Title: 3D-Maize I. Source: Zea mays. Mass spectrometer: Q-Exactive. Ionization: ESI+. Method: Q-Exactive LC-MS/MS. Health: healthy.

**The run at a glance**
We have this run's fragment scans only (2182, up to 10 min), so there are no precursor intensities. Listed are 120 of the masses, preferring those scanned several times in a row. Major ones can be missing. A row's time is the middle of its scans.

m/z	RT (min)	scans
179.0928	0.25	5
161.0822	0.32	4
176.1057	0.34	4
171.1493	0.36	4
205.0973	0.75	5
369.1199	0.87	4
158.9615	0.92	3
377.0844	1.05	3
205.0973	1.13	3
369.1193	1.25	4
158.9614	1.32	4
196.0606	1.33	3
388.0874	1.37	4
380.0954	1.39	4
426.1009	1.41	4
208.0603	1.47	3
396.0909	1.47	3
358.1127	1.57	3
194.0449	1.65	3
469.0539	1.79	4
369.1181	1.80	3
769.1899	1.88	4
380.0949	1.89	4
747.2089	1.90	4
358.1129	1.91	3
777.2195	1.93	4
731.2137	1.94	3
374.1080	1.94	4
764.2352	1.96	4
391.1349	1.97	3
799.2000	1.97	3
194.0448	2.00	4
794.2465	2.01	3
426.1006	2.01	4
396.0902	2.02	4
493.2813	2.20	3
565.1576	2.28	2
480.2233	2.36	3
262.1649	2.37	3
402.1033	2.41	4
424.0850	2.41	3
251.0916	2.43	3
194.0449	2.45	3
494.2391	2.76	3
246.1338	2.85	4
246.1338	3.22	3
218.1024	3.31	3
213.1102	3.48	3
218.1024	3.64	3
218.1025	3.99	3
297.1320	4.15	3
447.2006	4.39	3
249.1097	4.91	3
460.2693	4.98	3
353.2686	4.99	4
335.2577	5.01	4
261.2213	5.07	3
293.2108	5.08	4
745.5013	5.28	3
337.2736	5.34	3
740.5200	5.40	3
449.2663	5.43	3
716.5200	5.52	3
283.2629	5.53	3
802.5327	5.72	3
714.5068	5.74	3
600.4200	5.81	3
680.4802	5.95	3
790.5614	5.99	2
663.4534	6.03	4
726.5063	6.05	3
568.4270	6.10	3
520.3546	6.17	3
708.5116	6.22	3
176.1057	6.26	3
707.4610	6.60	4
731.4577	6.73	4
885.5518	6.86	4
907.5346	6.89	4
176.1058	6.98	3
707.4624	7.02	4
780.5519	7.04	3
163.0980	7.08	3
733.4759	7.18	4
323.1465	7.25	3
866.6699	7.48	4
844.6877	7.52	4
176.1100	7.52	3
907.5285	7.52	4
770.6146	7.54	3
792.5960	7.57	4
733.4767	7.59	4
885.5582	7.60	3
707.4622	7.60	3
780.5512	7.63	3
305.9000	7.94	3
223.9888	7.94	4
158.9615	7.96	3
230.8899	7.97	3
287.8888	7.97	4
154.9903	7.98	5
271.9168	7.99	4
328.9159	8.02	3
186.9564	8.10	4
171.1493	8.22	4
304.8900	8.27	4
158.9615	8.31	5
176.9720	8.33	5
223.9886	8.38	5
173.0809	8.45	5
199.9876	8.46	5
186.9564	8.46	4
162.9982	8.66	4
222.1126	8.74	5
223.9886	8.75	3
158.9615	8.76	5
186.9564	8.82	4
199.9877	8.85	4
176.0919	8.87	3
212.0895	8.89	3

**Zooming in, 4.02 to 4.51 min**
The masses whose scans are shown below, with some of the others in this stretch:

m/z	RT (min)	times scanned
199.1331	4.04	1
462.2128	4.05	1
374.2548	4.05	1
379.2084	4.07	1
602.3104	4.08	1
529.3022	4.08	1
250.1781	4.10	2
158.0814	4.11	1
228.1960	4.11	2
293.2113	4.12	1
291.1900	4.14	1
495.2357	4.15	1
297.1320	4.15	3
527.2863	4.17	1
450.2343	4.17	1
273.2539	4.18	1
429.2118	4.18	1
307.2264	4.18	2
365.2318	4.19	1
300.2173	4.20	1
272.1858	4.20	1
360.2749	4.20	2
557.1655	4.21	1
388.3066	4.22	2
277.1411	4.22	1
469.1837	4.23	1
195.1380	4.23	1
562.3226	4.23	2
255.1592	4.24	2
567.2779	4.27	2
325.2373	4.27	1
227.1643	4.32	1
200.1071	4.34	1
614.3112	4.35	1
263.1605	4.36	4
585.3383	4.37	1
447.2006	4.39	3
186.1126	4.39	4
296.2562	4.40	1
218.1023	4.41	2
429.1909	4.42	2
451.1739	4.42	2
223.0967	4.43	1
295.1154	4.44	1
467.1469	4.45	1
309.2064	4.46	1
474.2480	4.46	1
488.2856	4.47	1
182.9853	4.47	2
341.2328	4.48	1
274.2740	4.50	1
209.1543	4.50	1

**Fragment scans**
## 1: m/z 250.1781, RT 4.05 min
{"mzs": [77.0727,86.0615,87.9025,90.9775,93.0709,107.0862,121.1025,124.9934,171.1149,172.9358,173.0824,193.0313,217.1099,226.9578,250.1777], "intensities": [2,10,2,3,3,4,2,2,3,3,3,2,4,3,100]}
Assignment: The ion is C13H25NNaO2+. Another ion of the same compound would help confirm this.

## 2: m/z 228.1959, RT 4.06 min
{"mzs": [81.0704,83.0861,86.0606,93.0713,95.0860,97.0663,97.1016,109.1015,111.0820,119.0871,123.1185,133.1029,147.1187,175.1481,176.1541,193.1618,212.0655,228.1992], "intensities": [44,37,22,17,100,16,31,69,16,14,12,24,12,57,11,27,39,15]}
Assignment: Likely 1-(heptan-2-ylamino)cyclopentane-1-carboxylic acid, CCCCCC(C)NC1(C(=O)O)CCCC1 (C13H25NO2, [M+H]+). A better scan would help confirm this.
Ranked candidates for C13H25NO2 [M+H]+:
1-(heptan-2-ylamino)cyclopentane-1-carboxylic acid, CCCCCC(C)NC1(C(=O)O)CCCC1: 0.77
something else: 0.23

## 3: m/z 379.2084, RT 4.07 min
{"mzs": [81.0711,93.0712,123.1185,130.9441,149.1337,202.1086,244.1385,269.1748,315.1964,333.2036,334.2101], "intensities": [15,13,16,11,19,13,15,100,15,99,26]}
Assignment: Precursor loses CH2O2 to 333.2036. Tentative formulas, best first: C16H31N2O8+ 0.14.

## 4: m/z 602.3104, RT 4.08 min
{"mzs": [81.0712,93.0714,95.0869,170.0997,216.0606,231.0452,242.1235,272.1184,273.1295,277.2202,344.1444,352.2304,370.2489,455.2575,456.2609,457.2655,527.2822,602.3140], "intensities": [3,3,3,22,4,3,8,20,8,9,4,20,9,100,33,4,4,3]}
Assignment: Ion formula probably C28H48N3O9S+. Class: Carboxylic acids and derivatives. Another ion of the same compound would help confirm this.

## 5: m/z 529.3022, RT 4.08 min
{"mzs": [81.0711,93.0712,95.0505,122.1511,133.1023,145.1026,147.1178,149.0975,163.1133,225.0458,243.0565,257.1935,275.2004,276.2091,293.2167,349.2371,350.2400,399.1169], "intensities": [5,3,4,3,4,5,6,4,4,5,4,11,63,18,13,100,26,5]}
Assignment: Ion formula probably C27H45O10+. Another ion of the same compound would help confirm this.

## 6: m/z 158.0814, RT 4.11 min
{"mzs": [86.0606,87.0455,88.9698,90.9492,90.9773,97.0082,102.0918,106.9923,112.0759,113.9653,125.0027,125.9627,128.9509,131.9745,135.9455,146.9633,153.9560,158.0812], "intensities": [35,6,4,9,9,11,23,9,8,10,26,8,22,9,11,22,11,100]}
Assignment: Precursor loses CH2O2 to 112.0759. The ion is C7H12NO3+. Another ion of the same compound would help confirm this.

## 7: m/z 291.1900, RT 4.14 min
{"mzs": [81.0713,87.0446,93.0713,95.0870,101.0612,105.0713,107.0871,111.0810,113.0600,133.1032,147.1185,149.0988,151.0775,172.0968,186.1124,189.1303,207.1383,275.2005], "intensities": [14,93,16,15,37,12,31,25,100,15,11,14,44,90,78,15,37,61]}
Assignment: Small ions: 172.0968 C8H14NO3+, 113.0600 C6H9O2+, 87.0446 C4H7O2+.

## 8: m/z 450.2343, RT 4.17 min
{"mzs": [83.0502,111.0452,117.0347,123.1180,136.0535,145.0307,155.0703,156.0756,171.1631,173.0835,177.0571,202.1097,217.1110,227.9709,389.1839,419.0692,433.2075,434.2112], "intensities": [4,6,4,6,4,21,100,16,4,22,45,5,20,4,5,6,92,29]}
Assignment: Ion formula probably C20H36NO10+.

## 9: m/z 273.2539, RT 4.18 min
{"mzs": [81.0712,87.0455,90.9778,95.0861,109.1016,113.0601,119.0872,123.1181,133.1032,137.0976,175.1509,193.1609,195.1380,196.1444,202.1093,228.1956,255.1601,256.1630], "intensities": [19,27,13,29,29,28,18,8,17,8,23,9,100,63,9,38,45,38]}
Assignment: Precursor loses C2H7N to 228.1956. Small ions: 109.1016 C8H13+, 95.0861 C7H11+.

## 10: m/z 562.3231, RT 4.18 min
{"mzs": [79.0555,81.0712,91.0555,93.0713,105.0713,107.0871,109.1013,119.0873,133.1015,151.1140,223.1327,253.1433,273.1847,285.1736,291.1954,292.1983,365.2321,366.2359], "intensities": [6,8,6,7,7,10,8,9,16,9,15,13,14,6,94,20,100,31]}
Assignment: Fragments: 365.2321 C21H33O5+, 291.1954 C18H27O3+, 133.1015 C10H13+. Ion formula probably C27H48NO11+.

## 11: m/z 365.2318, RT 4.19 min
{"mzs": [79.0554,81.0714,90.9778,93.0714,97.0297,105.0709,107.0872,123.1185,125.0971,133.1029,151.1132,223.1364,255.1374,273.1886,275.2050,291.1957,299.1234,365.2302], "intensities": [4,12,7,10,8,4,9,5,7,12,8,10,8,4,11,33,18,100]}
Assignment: Not annotated.

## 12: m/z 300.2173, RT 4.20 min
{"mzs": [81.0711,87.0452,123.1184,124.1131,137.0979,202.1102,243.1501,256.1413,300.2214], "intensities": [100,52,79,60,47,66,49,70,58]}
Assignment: Ion formula probably C16H30NO4+. A better scan would help confirm this.

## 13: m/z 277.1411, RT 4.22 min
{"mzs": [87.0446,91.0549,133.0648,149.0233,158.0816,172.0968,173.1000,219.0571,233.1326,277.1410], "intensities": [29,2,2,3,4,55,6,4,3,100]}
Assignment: Ion formula probably C14H22NaO4+. Another ion of the same compound would help confirm this.

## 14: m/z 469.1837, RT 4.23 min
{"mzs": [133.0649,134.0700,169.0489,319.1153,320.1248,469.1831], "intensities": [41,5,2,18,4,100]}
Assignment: Ion formula probably C24H30NaO8+.

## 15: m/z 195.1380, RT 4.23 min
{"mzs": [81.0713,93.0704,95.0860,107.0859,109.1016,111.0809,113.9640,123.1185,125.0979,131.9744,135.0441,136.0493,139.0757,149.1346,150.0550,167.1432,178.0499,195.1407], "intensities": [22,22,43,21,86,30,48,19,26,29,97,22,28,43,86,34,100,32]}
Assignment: Precursor loses CO to 167.1432, C4H8 to 139.0757. Likely formula C12H18O2 ([M+H]+, ion C12H19O2+).

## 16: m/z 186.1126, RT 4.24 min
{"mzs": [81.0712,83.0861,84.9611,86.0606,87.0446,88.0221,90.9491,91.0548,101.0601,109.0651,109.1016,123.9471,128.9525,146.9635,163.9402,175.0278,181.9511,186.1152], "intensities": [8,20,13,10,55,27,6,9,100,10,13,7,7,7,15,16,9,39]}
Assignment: Fragment formulas: 101.0601 C5H9O2+, 87.0446 C4H7O2+. Ion formula probably C9H16NO3+.

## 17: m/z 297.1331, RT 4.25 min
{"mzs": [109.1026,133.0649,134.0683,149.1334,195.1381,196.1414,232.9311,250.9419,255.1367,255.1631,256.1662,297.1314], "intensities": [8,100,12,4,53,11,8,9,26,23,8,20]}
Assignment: Likely formula C15H20O6 ([M+H]+, ion C15H21O6+).

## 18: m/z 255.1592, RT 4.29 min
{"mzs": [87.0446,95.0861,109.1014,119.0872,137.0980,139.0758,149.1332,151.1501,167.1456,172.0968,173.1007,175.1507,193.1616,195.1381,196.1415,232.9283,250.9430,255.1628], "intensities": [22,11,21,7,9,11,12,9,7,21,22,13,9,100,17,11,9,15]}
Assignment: Precursor loses C2H4O2 to 195.1381, C6H10O4 to 109.1014. Likely formula C14H22O4 ([M+H]+, ion C14H23O4+).

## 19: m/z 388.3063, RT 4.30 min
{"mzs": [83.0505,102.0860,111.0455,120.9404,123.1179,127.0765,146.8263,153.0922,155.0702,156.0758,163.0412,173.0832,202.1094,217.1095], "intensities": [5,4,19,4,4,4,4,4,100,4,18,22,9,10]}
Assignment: Ion formula probably C21H42NO5+. A better scan would help confirm this.

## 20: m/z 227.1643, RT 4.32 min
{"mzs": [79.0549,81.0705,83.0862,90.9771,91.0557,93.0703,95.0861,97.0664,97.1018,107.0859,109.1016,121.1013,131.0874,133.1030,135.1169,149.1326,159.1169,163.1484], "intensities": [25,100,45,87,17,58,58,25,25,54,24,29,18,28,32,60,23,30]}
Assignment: Precursor loses CH2O2 + H2O to 163.1484. Likely formula C13H22O3 ([M+H]+, ion C13H23O3+).

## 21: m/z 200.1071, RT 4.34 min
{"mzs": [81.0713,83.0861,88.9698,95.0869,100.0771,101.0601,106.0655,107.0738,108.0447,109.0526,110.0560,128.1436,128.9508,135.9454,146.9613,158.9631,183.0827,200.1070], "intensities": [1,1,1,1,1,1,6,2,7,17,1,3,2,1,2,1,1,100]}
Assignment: Fragments: 108.0447 C6H6NO+, 106.0655 C7H8N+. Likely formula C13H13NO ([M+H]+, ion C13H14NO+). Class: Benzene and substituted derivatives.
Ranked candidates for C13H13NO [M+H]+:
p-(p-Toluidino)phenol, Cc1ccc(Nc2ccc(O)cc2)cc1: 0.16
4-(2-methylanilino)phenol, Cc1ccccc1Nc1ccc(O)cc1: 0.03
something else: 0.81

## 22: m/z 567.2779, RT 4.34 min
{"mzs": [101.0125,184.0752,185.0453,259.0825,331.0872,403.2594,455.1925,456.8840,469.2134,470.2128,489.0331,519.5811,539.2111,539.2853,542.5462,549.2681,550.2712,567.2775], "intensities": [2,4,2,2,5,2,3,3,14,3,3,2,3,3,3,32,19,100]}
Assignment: Precursor loses H2O to 549.2681. Ion formula probably C27H44NaO11+. A better scan would help confirm this.

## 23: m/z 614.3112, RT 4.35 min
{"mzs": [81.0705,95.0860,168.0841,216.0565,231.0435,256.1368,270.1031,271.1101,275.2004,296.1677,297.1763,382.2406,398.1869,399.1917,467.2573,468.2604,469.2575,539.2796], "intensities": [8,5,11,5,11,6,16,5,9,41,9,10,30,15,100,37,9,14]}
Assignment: Precursor loses C2H5NO2 to 539.2796. Small ions: 95.0860 C7H11+, 81.0705 C6H9+.

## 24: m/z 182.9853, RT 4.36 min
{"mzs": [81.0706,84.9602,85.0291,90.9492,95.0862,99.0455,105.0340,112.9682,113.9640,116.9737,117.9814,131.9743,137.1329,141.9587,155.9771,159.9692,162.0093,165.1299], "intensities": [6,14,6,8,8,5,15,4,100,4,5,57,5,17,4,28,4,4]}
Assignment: Reads as inorganic or metal-containing ion.

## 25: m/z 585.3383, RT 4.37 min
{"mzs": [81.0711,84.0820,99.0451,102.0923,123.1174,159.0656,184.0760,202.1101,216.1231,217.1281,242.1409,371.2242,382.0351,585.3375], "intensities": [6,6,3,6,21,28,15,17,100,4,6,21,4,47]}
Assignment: Ion formula probably C29H49N2O10+.

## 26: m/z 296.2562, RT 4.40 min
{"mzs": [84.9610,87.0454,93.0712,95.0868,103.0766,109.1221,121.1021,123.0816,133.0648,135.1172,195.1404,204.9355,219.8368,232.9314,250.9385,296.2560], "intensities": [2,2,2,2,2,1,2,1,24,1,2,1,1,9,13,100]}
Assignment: The ion is C16H35NNaO2+. Another ion of the same compound would help confirm this.

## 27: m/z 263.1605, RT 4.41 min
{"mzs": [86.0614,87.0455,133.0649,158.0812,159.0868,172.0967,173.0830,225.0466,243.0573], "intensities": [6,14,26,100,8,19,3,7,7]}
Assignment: Precursor loses C3H9NO2 to 172.0967. Ion formula probably C11H23N2O5+. A better scan would help confirm this.

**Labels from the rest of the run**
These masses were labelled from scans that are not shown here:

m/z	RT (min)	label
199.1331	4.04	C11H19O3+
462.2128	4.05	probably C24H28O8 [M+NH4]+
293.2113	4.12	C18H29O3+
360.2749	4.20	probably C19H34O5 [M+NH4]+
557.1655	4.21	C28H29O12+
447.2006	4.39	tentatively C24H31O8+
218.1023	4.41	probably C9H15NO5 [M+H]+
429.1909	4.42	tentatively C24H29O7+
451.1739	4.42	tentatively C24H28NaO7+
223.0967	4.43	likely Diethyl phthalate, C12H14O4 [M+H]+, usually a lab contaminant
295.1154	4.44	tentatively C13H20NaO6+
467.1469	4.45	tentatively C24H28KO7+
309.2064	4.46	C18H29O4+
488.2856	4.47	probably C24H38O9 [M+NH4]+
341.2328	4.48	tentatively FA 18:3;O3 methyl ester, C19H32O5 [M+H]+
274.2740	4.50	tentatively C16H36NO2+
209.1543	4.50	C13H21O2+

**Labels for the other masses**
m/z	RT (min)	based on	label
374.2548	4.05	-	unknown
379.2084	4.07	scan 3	unknown
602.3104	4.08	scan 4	tentatively C28H48N3O9S+
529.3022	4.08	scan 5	tentatively C27H45O10+
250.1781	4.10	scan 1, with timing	probably [M+Na]+ of the molecule that gives 228.1960 (C13H25NO2)
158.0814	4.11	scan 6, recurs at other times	probably C7H12NO3+ (perhaps background, or a peak's tail)
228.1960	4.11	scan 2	likely 1-(heptan-2-ylamino)cyclopentane-1-carboxylic acid, C13H25NO2 [M+H]+
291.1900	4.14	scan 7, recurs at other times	unknown (perhaps background, or a peak's tail)
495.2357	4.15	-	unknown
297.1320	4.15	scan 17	probably C15H20O6 [M+H]+
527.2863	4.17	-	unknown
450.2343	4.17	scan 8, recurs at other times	tentatively C20H36NO10+ (perhaps background, or a peak's tail)
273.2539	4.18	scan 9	unknown
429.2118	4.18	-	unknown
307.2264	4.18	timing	probably [M+H-2H2O]+ of the molecule that gives 360.2749 (C19H34O5)
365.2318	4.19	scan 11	unknown
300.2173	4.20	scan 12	tentatively C16H30NO4+
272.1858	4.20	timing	probably [M+NH4]+ of the molecule that gives 255.1592 (C14H22O4)
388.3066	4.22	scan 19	tentatively C21H42NO5+
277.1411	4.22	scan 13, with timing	probably [M+Na]+ of the molecule that gives 255.1592 (C14H22O4)
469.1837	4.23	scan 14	tentatively C24H30NaO8+
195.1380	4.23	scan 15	probably C12H18O2 [M+H]+
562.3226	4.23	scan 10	tentatively C27H48NO11+
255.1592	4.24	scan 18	probably C14H22O4 [M+H]+
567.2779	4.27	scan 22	tentatively C27H44NaO11+
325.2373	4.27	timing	probably [M+H-H2O]+ of the molecule that gives 360.2749 (C19H34O5)
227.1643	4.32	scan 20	probably C13H22O3 [M+H]+
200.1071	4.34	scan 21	probably C13H13NO [M+H]+
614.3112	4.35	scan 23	unknown
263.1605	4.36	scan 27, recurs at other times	tentatively C11H23N2O5+ (perhaps background, or a peak's tail)
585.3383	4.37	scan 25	tentatively C29H49N2O10+
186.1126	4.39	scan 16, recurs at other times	tentatively C9H16NO3+ (perhaps background, or a peak's tail)
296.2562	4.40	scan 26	probably C16H35NNaO2+
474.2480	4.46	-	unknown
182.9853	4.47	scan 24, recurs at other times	probably an inorganic or metal-containing ion (perhaps background, or a peak's tail)

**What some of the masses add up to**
- At 4.11 min, 2 masses probably come from one molecule, likely 1-(heptan-2-ylamino)cyclopentane-1-carboxylic acid (C13H25NO2): 228.1960 [M+H]+ and 250.1781 [M+Na]+.
- At 4.20 min, 3 masses probably come from one molecule, C19H34O5: 360.2749 [M+NH4]+, 325.2373 [M+H-H2O]+ and 307.2264 [M+H-2H2O]+.
- At 4.24 min, 3 masses probably come from one molecule, C14H22O4: 255.1592 [M+H]+, 277.1411 [M+Na]+ and 272.1858 [M+NH4]+.